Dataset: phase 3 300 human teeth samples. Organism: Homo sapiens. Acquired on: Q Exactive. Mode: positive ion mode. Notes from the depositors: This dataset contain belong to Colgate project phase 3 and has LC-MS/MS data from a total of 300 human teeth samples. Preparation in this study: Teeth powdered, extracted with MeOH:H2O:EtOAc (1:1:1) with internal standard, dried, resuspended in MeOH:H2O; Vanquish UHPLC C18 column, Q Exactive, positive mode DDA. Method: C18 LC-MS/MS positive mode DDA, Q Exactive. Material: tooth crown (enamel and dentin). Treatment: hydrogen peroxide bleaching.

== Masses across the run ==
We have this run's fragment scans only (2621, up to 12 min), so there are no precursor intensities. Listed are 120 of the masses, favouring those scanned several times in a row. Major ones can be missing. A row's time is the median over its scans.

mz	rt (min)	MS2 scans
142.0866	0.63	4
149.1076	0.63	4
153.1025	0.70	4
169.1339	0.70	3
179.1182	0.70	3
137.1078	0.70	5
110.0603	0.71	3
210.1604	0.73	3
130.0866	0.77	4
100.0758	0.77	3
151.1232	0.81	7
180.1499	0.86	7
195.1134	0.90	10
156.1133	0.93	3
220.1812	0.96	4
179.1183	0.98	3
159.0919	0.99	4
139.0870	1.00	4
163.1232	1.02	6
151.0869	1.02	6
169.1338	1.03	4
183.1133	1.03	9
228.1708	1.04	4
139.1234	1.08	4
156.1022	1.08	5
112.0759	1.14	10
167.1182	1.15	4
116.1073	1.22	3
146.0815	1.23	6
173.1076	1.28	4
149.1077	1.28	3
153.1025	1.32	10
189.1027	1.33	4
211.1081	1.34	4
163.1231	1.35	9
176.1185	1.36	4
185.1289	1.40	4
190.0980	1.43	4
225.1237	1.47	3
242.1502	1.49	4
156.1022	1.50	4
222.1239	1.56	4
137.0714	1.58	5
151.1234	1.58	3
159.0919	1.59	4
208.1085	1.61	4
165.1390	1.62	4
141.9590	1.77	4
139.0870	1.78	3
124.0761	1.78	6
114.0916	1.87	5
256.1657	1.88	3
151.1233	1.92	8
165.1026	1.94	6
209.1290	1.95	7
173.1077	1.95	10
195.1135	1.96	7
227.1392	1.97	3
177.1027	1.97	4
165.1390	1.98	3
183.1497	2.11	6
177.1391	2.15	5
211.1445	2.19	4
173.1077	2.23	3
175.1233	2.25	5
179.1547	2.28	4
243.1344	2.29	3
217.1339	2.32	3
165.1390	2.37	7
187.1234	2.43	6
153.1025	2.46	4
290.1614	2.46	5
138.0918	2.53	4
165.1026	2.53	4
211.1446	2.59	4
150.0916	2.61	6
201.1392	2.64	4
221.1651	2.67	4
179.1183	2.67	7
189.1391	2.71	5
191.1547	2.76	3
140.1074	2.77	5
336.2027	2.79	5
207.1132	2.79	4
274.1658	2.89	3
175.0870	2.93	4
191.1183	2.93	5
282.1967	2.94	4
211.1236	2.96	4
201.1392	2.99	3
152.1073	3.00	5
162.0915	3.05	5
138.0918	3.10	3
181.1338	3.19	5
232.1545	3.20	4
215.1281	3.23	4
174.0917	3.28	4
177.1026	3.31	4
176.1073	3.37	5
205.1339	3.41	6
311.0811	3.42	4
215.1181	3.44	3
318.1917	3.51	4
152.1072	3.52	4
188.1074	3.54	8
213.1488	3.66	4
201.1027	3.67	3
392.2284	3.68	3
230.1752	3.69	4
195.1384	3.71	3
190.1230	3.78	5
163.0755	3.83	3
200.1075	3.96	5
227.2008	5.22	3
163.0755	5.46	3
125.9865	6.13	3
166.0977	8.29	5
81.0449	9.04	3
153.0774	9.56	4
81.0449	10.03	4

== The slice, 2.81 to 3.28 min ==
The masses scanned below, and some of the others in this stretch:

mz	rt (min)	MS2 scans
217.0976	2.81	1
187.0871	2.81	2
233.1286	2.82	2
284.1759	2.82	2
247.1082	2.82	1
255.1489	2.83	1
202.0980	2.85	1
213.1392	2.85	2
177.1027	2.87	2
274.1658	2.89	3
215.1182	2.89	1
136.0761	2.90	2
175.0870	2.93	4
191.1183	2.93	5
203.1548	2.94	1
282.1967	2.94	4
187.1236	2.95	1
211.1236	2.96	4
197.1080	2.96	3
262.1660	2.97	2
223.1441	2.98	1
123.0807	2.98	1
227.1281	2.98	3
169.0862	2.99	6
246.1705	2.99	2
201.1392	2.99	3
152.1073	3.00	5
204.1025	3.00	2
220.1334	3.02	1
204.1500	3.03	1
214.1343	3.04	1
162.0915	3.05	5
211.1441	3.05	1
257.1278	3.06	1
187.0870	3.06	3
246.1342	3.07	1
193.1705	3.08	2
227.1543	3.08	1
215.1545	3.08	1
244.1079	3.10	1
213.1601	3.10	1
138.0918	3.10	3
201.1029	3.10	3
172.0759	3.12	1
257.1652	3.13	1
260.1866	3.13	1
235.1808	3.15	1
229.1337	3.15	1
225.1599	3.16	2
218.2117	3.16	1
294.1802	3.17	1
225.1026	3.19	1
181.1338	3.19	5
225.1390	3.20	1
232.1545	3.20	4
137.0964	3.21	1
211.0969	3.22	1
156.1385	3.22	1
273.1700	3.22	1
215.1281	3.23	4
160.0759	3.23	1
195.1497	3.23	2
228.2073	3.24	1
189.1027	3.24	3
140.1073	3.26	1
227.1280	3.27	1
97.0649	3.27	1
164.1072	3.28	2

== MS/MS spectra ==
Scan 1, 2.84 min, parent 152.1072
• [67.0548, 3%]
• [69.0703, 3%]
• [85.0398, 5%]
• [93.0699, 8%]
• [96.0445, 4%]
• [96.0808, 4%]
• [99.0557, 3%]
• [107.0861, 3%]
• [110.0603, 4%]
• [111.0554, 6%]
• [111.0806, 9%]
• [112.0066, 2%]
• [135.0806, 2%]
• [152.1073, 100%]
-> Tentative composition C9H14NO+.
Fragment ions: 67.0548 = C5H7+ loss of C4H7NO | 69.0703 = C5H9+ loss of C4H5NO | 93.0699 = C7H9+ loss of C2H5NO | 96.0445 = C5H6NO+ loss of C4H8 | 96.0808 = C6H10N+ loss of C3H4O | 107.0861 = C8H11+ loss of CH3NO | 110.0603 = C6H8NO+ loss of C3H6 | 111.0806 = C7H11O+ loss of C2H3N | 135.0806 = C9H11O+ loss of NH3 | 152.1073 = C9H14NO+ precursor

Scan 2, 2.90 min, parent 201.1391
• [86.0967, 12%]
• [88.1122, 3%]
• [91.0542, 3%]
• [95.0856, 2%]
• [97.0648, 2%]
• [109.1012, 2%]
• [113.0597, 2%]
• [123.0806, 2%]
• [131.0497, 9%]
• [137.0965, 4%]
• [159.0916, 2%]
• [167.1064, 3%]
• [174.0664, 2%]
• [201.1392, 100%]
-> Composition C13H17N2+; not identified further. A better scan would help confirm this.

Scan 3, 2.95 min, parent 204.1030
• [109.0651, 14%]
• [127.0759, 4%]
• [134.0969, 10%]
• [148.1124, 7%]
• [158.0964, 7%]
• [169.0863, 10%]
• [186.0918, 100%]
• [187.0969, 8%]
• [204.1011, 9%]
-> C12H14NO2+; most likely C12H13NO2 as [M+H]+. No structure assigned.
Fragment ions: 109.0651 = C7H9O+ loss of C5H5NO | 127.0759 = C7H11O2+ loss of C5H3N | 134.0969 = C9H12N+ loss of C3H2O2 | 148.1124 = C10H14N+ loss of C2O2 | 158.0964 = C11H12N+ loss of CH2O2 | 186.0918 = C12H12NO+ loss of H2O | 204.1011 = C12H14NO2+ precursor
Candidates for C12H13NO2 [M+H]+, with the chance of each: 3-[(phenylamino)methylidene]pentane-2,4-dione, CC(=O)C(=CNc1ccccc1)C(C)=O (0.25) | other (0.75)

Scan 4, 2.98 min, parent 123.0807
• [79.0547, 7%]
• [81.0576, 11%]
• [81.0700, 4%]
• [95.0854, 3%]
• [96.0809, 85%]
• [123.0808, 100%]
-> C8H11O+; most likely C8H10O as [M+H]+. No structure assigned.

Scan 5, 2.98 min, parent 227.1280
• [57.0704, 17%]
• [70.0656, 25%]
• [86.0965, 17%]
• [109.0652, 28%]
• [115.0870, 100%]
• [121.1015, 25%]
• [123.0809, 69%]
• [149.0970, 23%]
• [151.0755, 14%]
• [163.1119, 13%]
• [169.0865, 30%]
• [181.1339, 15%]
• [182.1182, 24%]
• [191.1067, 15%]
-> Mass differences fit 2 H2O to 191.1067, CH2O2 + H2O to 163.1119. Small ions: 169.0865 C9H13O3+, 163.1119 C11H15O+, 149.0970 C10H13O+, 123.0809 C8H11O+, 121.1015 C9H13+, 109.0652 C7H9O+, 86.0965 C5H12N+, 70.0656 C4H8N+, 57.0704 C4H9+. Formula: undetermined. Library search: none.

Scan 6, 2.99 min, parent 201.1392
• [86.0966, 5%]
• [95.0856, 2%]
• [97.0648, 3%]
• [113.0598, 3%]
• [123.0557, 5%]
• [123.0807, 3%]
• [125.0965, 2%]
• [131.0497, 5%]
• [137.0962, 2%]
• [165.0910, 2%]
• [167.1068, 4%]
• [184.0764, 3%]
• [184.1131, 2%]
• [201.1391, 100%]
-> Mass differences fit NH3 to 184.1131. Small ions: 95.0856 C7H11+. Formula: undetermined. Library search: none.

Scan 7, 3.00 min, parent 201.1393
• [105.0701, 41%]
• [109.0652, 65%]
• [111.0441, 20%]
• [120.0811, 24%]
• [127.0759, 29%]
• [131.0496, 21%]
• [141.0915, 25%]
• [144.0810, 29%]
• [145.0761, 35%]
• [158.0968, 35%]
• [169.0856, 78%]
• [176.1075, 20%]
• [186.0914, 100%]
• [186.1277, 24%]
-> Mass differences fit C4H8 to 145.0761. Small ions: 158.0968 C11H12N+, 145.0761 C9H9N2+, 144.0810 C10H10N+, 120.0811 C8H10N+, 105.0701 C8H9+. Formula: undetermined. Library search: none.

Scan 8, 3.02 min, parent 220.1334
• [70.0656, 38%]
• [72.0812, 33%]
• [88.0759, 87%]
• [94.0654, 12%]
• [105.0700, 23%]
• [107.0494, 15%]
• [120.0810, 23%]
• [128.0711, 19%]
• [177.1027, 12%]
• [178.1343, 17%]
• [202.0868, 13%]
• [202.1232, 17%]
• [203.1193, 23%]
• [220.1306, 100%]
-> Mass differences fit H2O to 202.1232. Tentative formulas, best first: C13H18NO2+ 0.89. The first would be C13H17NO2 as [M+H]+. Assuming C13H18NO2+: peaks explained: 202.1232 C13H16NO+, 128.0711 C6H10NO2+, 120.0810 C8H10N+, 107.0494 C7H7O+, 105.0700 C8H9+, 94.0654 C6H8N+, 88.0759 C4H10NO+, 72.0812 C4H10N+, 70.0656 C4H8N+. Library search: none.

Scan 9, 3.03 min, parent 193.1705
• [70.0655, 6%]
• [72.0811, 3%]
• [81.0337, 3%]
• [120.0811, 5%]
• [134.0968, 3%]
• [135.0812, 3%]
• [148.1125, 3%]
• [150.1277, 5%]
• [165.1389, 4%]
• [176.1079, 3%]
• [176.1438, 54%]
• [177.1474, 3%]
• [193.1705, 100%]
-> C12H21N2+; most likely C12H20N2 as [M+H]+. No structure assigned.
Fragment ions: 70.0655 = C4H8N+ loss of C8H13N | 72.0811 = C4H10N+ loss of C8H11N | 120.0811 = C8H10N+ loss of C4H11N | 134.0968 = C9H12N+ loss of C3H9N | 148.1125 = C10H14N+ loss of C2H7N | 150.1277 = C10H16N+ loss of C2H5N | 165.1389 = C10H17N2+ loss of C2H4 | 176.1438 = C12H18N+ loss of NH3 | 193.1705 = C12H21N2+ precursor

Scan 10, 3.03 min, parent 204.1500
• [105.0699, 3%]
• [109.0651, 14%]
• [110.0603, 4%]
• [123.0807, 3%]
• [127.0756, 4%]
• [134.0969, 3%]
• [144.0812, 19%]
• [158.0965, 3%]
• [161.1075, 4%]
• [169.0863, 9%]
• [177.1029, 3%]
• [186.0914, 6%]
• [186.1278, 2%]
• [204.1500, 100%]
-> Small ions: 161.1075 C10H13N2+, 158.0965 C11H12N+, 144.0812 C10H10N+, 134.0969 C9H12N+, 105.0699 C8H9+. Formula: undetermined. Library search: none.

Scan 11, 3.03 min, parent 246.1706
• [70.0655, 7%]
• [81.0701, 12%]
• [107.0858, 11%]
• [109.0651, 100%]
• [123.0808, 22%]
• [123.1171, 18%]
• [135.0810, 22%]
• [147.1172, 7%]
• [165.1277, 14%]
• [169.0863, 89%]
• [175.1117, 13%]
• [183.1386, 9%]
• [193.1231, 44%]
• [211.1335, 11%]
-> Composition C12H24NO4+; not identified further.
Fragment ions: 81.0701 = C6H9+ loss of C6H15NO4 | 107.0858 = C8H11+ | 109.0651 = C7H9O+ | 123.0808 = C8H11O+ | 123.1171 = C9H15+ loss of C3H9NO4 | 135.0810 = C9H11O+ | 147.1172 = C11H15+ | 165.1277 = C11H17O+ | 169.0863 = C9H13O3+ | 175.1117 = C12H15O+ | 183.1386 = C11H19O2+ loss of CH5NO2 | 193.1231 = C12H17O2+ loss of 2 H2O + NH3 | 211.1335 = C12H19O3+ loss of H2O + NH3

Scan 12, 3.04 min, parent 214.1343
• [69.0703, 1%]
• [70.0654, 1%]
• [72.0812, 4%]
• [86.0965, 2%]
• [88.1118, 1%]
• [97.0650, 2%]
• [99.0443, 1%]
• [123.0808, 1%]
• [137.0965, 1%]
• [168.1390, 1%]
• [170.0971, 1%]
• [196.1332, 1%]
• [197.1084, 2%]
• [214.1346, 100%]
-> Tentative composition C13H16N3+. A better scan would help confirm this.
Fragment ions: 69.0703 = C5H9+ loss of C8H7N3 | 70.0654 = C4H8N+ loss of C9H8N2 | 72.0812 = C4H10N+ loss of C9H6N2 | 86.0965 = C5H12N+ loss of C8H4N2 | 170.0971 = C12H12N+ loss of CH4N2 | 197.1084 = C13H13N2+ loss of NH3 | 214.1346 = C13H16N3+ precursor

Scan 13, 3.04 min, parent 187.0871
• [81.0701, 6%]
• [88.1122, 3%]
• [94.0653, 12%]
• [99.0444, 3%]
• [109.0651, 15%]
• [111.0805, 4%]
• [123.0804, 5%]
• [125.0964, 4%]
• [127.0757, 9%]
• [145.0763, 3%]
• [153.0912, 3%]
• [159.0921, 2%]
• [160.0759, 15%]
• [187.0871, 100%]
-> C11H11N2O+; most likely C11H10N2O as [M+H]+. No structure assigned. A better scan would help confirm this.
Fragment ions: 94.0653 = C6H8N+ loss of C5H3NO | 109.0651 = C7H9O+ loss of C4H2N2 | 145.0763 = C9H9N2+ loss of C2H2O | 159.0921 = C10H11N2+ loss of CO | 160.0759 = C10H10NO+ loss of HCN | 187.0871 = C11H11N2O+ precursor

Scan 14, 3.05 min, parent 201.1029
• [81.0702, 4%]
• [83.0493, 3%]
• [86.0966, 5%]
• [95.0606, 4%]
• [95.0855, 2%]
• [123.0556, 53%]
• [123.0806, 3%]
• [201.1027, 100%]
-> C12H13N2O+; most likely C12H12N2O as [M+H]+. No structure assigned.
Fragment ions: 81.0702 = C6H9+ loss of C6H4N2O | 83.0493 = C5H7O+ loss of C7H6N2 | 95.0606 = C5H7N2+ loss of C7H6O | 123.0556 = C6H7N2O+ loss of C6H6 | 123.0806 = C8H11O+ loss of C4H2N2 | 201.1027 = C12H13N2O+ precursor

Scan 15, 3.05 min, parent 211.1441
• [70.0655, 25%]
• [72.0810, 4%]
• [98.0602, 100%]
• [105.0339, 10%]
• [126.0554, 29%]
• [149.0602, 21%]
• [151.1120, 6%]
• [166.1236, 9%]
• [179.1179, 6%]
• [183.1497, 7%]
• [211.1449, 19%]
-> C11H19N2O2+; most likely C11H18N2O2 as [M+H]+. No structure assigned. Likely class: Carboxylic acids and derivatives.
Fragment ions: 70.0655 = C4H8N+ loss of C7H11NO2 | 72.0810 = C4H10N+ loss of C7H9NO2 | 98.0602 = C5H8NO+ loss of C6H11NO | 105.0339 = C7H5O+ | 126.0554 = C6H8NO2+ loss of C5H11N | 151.1120 = C10H15O+ loss of CH4N2O | 166.1236 = C10H16NO+ loss of CH3NO | 179.1179 = C10H15N2O+ loss of CH4O | 183.1497 = C10H19N2O+ loss of CO | 211.1449 = C11H19N2O2+ precursor

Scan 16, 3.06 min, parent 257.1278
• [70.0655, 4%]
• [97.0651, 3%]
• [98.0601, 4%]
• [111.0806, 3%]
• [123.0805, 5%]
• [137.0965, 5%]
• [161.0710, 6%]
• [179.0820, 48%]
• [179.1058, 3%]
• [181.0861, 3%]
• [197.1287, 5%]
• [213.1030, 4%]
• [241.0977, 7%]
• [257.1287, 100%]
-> Tentative composition C15H17N2O2+.
Fragment ions: 70.0655 = C4H8N+ loss of C11H9NO2 | 97.0651 = C6H9O+ loss of C9H8N2O | 98.0601 = C5H8NO+ loss of C10H9NO | 111.0806 = C7H11O+ loss of C8H6N2O | 123.0805 = C8H11O+ loss of C7H6N2O | 137.0965 = C9H13O+ loss of C6H4N2O | 161.0710 = C9H9N2O+ loss of C6H8O | 179.0820 = C9H11N2O2+ loss of C6H6 | 213.1030 = C13H13N2O+ loss of C2H4O | 241.0977 = C14H13N2O2+ loss of CH4 | 257.1287 = C15H17N2O2+ precursor

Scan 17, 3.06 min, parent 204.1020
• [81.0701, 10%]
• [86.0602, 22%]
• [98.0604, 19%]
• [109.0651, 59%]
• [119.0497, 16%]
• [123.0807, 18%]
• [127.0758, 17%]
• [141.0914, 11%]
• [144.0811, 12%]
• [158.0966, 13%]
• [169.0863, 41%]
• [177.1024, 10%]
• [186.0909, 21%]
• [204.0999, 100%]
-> Tentative composition C12H14NO2+.
Fragment ions: 81.0701 = C6H9+ loss of C6H5NO2 | 86.0602 = C4H8NO+ loss of C8H6O | 98.0604 = C5H8NO+ loss of C7H6O | 109.0651 = C7H9O+ loss of C5H5NO | 119.0497 = C8H7O+ loss of C4H7NO | 123.0807 = C8H11O+ loss of C4H3NO | 127.0758 = C7H11O2+ loss of C5H3N | 144.0811 = C10H10N+ loss of C2H4O2 | 158.0966 = C11H12N+ loss of CH2O2 | 186.0909 = C12H12NO+ loss of H2O

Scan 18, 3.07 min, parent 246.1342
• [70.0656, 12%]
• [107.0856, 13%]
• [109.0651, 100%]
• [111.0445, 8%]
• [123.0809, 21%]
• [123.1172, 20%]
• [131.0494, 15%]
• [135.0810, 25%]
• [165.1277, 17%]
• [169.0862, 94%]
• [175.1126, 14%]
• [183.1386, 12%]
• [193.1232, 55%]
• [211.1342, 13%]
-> C11H20NO5+; most likely C11H16O5 as [M+NH4]+. No structure assigned.
Fragment ions: 107.0856 = C8H11+ loss of C3H9NO5 | 109.0651 = C7H9O+ loss of C4H11NO4 | 111.0445 = C6H7O2+ loss of C5H13NO3 | 123.0809 = C8H11O+ loss of C3H9NO4 | 123.1172 = C9H15+ loss of C2H5NO5 | 131.0494 = C9H7O+ | 135.0810 = C9H11O+ | 169.0862 = C9H13O3+ loss of C2H7NO2

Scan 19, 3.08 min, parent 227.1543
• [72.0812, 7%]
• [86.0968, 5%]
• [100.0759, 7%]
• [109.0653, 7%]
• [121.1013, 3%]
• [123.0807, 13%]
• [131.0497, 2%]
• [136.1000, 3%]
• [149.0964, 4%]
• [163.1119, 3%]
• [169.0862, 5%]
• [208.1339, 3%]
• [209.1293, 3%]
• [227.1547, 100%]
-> C15H19N2+; most likely C15H18N2 as [M+H]+. No structure assigned.

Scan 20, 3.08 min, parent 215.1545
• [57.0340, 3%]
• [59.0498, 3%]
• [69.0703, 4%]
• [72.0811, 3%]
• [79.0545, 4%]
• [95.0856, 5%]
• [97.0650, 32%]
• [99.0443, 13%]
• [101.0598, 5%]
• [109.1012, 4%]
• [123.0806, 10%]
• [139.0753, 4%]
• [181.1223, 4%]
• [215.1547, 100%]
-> Tentative composition C14H19N2+. A better scan would help confirm this.

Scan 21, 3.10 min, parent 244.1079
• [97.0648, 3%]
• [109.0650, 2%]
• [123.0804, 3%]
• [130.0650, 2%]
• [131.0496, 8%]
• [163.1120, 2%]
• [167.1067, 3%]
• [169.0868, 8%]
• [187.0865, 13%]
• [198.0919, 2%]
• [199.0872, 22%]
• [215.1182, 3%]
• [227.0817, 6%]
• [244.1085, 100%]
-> Mass differences fit NH3 to 227.0817, CH3NO to 199.0872. Small ions: 169.0868 C9H13O3+, 130.0650 C9H8N+, 123.0804 C8H11O+, 109.0650 C7H9O+, 97.0648 C6H9O+. Formula: undetermined. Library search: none.

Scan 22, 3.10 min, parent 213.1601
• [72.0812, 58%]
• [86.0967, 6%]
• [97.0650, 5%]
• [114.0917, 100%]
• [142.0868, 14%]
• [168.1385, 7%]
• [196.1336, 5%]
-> Composition C11H21N2O2+; not identified further.
Fragment ions: 72.0812 = C4H10N+ loss of C7H11NO2 | 86.0967 = C5H12N+ loss of C6H9NO2 | 97.0650 = C6H9O+ loss of C5H12N2O | 114.0917 = C6H12NO+ loss of C5H9NO | 142.0868 = C7H12NO2+ loss of C4H9N | 168.1385 = C10H18NO+ loss of CH3NO | 196.1336 = C11H18NO2+ loss of NH3

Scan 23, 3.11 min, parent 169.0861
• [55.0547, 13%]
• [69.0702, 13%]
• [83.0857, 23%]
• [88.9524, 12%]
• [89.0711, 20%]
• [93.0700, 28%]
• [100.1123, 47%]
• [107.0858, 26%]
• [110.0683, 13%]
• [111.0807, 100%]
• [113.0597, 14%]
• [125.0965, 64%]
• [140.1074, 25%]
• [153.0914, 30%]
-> Composition C9H13O3+; not identified further.
Fragment ions: 55.0547 = C4H7+ loss of C5H6O3 | 69.0702 = C5H9+ loss of C4H4O3 | 83.0857 = C6H11+ loss of C3H2O3 | 93.0700 = C7H9+ loss of C2H4O3 | 107.0858 = C8H11+ loss of CH2O3 | 111.0807 = C7H11O+ loss of C2H2O2 | 113.0597 = C6H9O2+ loss of C3H4O | 125.0965 = C8H13O+ loss of CO2

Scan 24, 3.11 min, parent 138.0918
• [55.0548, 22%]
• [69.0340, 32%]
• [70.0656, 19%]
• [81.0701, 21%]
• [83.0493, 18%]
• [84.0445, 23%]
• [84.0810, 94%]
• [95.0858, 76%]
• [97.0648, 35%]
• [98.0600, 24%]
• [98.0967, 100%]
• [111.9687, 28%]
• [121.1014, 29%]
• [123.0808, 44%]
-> Composition C8H12NO+; not identified further.
Fragment ions: 55.0548 = C4H7+ loss of C4H5NO | 69.0340 = C4H5O+ loss of C4H7N | 70.0656 = C4H8N+ loss of C4H4O | 81.0701 = C6H9+ loss of C2H3NO | 83.0493 = C5H7O+ loss of C3H5N | 84.0445 = C4H6NO+ loss of C4H6 | 84.0810 = C5H10N+ loss of C3H2O | 95.0858 = C7H11+ loss of HNCO | 97.0648 = C6H9O+ loss of C2H3N | 98.0600 = C5H8NO+ loss of C3H4

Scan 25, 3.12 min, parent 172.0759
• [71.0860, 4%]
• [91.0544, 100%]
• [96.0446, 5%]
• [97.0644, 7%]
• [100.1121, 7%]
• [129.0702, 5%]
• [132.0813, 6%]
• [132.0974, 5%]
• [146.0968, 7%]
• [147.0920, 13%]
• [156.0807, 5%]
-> Composition C11H10NO+; not identified further.
Fragment ions: 91.0544 = C7H7+ loss of C4H3NO | 96.0446 = C5H6NO+ loss of C6H4 | 129.0702 = C10H9+ loss of HNCO

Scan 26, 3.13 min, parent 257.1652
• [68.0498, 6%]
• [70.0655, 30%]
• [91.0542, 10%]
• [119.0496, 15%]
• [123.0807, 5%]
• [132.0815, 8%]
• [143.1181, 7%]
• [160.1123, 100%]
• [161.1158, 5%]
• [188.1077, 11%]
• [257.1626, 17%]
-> Composition C16H21N2O+; not identified further.
Fragment ions: 68.0498 = C4H6N+ loss of C12H15NO | 70.0655 = C4H8N+ loss of C12H13NO | 91.0542 = C7H7+ loss of C9H14N2O | 119.0496 = C8H7O+ loss of C8H14N2 | 123.0807 = C8H11O+ loss of C8H10N2 | 132.0815 = C9H10N+ loss of C7H11NO | 143.1181 = C7H15N2O+ loss of C9H6 | 160.1123 = C11H14N+ loss of C5H7NO | 188.1077 = C12H14NO+ loss of C4H7N | 257.1626 = C16H21N2O+ precursor

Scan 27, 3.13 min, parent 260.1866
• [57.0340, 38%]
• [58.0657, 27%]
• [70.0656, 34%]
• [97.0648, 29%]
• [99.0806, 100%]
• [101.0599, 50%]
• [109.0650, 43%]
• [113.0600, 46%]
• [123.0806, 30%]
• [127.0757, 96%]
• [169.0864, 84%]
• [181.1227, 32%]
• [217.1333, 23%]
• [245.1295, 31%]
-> Composition C13H26NO4+; not identified further.
Fragment ions: 57.0340 = C3H5O+ | 97.0648 = C6H9O+ loss of C7H17NO3 | 99.0806 = C6H11O+ loss of C7H15NO3 | 101.0599 = C5H9O2+ loss of C8H17NO2 | 109.0650 = C7H9O+ | 113.0600 = C6H9O2+ loss of C7H17NO2 | 123.0806 = C8H11O+ | 127.0757 = C7H11O2+ loss of C6H15NO2 | 181.1227 = C11H17O2+

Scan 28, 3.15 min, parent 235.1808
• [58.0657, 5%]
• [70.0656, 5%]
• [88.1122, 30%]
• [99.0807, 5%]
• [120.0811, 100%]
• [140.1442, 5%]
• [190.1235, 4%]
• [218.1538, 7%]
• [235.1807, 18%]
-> C14H23N2O+; most likely C14H22N2O as [M+H]+. No structure assigned. Likely class: Carboxylic acids and derivatives.
Fragment ions: 58.0657 = C3H8N+ loss of C11H15NO | 70.0656 = C4H8N+ loss of C10H15NO | 88.1122 = C5H14N+ loss of C9H9NO | 99.0807 = C6H11O+ loss of C8H12N2 | 120.0811 = C8H10N+ loss of C6H13NO | 140.1442 = C9H18N+ loss of C5H5NO | 190.1235 = C12H16NO+ loss of C2H7N | 218.1538 = C14H20NO+ loss of NH3 | 235.1807 = C14H23N2O+ precursor

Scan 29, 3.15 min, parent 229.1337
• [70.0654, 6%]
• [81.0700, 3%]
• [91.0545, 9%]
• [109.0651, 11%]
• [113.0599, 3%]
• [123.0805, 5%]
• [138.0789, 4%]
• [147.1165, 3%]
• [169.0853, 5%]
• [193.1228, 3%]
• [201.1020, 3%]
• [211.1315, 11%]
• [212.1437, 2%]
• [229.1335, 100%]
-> C14H17N2O+; most likely C14H16N2O as [M+H]+. No structure assigned.
Fragment ions: 70.0654 = C4H8N+ loss of C10H9NO | 81.0700 = C6H9+ loss of C8H8N2O | 91.0545 = C7H7+ loss of C7H10N2O | 109.0651 = C7H9O+ loss of C7H8N2 | 123.0805 = C8H11O+ loss of C6H6N2 | 138.0789 = C7H10N2O+• | 147.1165 = C11H15+ loss of C3H2N2O | 201.1020 = C12H13N2O+ loss of C2H4 | 229.1335 = C14H17N2O+ precursor

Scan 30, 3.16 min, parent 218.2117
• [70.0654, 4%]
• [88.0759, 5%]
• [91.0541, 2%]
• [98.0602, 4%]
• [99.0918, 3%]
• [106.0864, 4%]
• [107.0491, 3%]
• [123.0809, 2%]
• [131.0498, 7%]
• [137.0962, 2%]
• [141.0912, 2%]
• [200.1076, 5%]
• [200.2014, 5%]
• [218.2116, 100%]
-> Composition C12H28NO2+; not identified further.

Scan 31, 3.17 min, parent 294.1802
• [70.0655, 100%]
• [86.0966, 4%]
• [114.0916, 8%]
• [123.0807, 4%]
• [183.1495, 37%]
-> Small ions: 114.0916 C6H12NO+, 70.0655 C4H8N+. Formula: undetermined. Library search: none.

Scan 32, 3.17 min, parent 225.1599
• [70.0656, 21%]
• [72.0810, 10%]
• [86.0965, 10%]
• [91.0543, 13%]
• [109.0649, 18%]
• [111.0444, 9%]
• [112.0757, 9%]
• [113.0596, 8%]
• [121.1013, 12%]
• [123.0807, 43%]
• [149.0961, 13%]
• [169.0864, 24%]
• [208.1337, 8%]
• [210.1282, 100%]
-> C12H21N2O2+; most likely C12H20N2O2 as [M+H]+. No structure assigned. Likely class: Carboxylic acids and derivatives. A better scan would help confirm this.
Fragment ions: 70.0656 = C4H8N+ loss of C8H13NO2 | 72.0810 = C4H10N+ loss of C8H11NO2 | 86.0965 = C5H12N+ loss of C7H9NO2 | 91.0543 = C7H7+ loss of C5H14N2O2 | 109.0649 = C7H9O+ loss of C5H12N2O | 111.0444 = C6H7O2+ loss of C6H14N2 | 112.0757 = C6H10NO+ loss of C6H11NO | 113.0596 = C6H9O2+ loss of C6H12N2 | 121.1013 = C9H13+ loss of C3H8N2O2 | 123.0807 = C8H11O+ loss of C4H10N2O | 149.0961 = C10H13O+ loss of C2H8N2O | 208.1337 = C12H18NO2+ loss of NH3

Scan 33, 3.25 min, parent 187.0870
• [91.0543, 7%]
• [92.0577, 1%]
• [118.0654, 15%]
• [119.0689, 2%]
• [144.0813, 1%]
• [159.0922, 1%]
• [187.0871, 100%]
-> Composition C11H11N2O+; not identified further.
Fragment ions: 91.0543 = C7H7+ loss of C4H4N2O | 118.0654 = C8H8N+ loss of C3H3NO | 144.0813 = C10H10N+ loss of HNCO | 159.0922 = C10H11N2+ loss of CO | 187.0871 = C11H11N2O+ precursor

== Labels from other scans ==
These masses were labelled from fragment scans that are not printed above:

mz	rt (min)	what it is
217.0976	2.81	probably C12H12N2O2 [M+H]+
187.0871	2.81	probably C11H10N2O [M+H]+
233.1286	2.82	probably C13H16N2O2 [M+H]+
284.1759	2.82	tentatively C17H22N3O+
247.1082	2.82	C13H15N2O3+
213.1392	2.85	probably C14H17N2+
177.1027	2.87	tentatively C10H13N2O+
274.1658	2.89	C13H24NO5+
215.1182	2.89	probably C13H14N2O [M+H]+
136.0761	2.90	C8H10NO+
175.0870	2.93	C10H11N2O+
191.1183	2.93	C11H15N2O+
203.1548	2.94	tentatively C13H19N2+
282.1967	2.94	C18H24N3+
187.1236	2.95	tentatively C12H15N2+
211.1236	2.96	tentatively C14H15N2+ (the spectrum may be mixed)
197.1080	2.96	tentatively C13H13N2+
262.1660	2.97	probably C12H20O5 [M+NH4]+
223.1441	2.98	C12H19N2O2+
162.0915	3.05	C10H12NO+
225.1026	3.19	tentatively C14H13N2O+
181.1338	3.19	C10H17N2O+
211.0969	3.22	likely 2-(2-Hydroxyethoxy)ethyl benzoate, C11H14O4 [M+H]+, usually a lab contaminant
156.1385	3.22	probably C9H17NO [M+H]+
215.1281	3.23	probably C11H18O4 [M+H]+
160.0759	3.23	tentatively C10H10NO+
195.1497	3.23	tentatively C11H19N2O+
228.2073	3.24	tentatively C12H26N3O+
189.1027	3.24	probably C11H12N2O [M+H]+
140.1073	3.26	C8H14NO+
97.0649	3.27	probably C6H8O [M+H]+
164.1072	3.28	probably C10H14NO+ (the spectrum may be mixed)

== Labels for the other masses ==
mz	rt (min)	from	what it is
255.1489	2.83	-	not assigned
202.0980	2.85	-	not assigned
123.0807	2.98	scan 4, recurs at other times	probably C8H10O [M+H]+ (perhaps background, or a peak's tail)
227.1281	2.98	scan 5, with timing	probably [M+H-H2O]+ of the molecule that gives 262.1660 (C12H20O5)
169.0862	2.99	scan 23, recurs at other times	C9H13O3+ (perhaps background, or a peak's tail)
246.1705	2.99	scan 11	C12H24NO4+
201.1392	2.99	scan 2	probably C13H17N2+
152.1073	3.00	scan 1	tentatively C9H14NO+
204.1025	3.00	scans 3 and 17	probably C12H13NO2 [M+H]+
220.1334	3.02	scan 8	not assigned
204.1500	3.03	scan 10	not assigned
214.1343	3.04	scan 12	tentatively C13H16N3+
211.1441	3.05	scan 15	probably C11H18N2O2 [M+H]+
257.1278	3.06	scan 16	tentatively C15H17N2O2+
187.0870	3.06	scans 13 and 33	probably C11H10N2O [M+H]+
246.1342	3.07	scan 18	probably C11H16O5 [M+NH4]+
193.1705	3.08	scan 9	probably C12H20N2 [M+H]+
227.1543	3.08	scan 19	probably C15H18N2 [M+H]+
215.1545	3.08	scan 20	tentatively C14H19N2+
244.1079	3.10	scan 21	not assigned
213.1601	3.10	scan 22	C11H21N2O2+
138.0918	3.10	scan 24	C8H12NO+
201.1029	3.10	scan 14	probably C12H12N2O [M+H]+
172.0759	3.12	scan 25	C11H10NO+
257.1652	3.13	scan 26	C16H21N2O+
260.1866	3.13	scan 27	C13H26NO4+
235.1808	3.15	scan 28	probably C14H22N2O [M+H]+
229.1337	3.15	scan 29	probably C14H16N2O [M+H]+
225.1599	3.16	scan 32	probably C12H20N2O2 [M+H]+
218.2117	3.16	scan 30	probably C12H28NO2+
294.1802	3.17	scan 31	not assigned
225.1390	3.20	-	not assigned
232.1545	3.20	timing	probably [M+NH4]+ of the molecule that gives 215.1281 (C11H18O4)
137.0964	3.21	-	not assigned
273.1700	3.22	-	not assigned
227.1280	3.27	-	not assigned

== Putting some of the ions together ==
- At 2.97 min, 2 masses probably come from one molecule, C12H20O5: 262.1660 [M+NH4]+ and 227.1281 [M+H-H2O]+.
- At 3.23 min, 2 masses probably come from one molecule, C11H18O4: 215.1281 [M+H]+ and 232.1545 [M+NH4]+.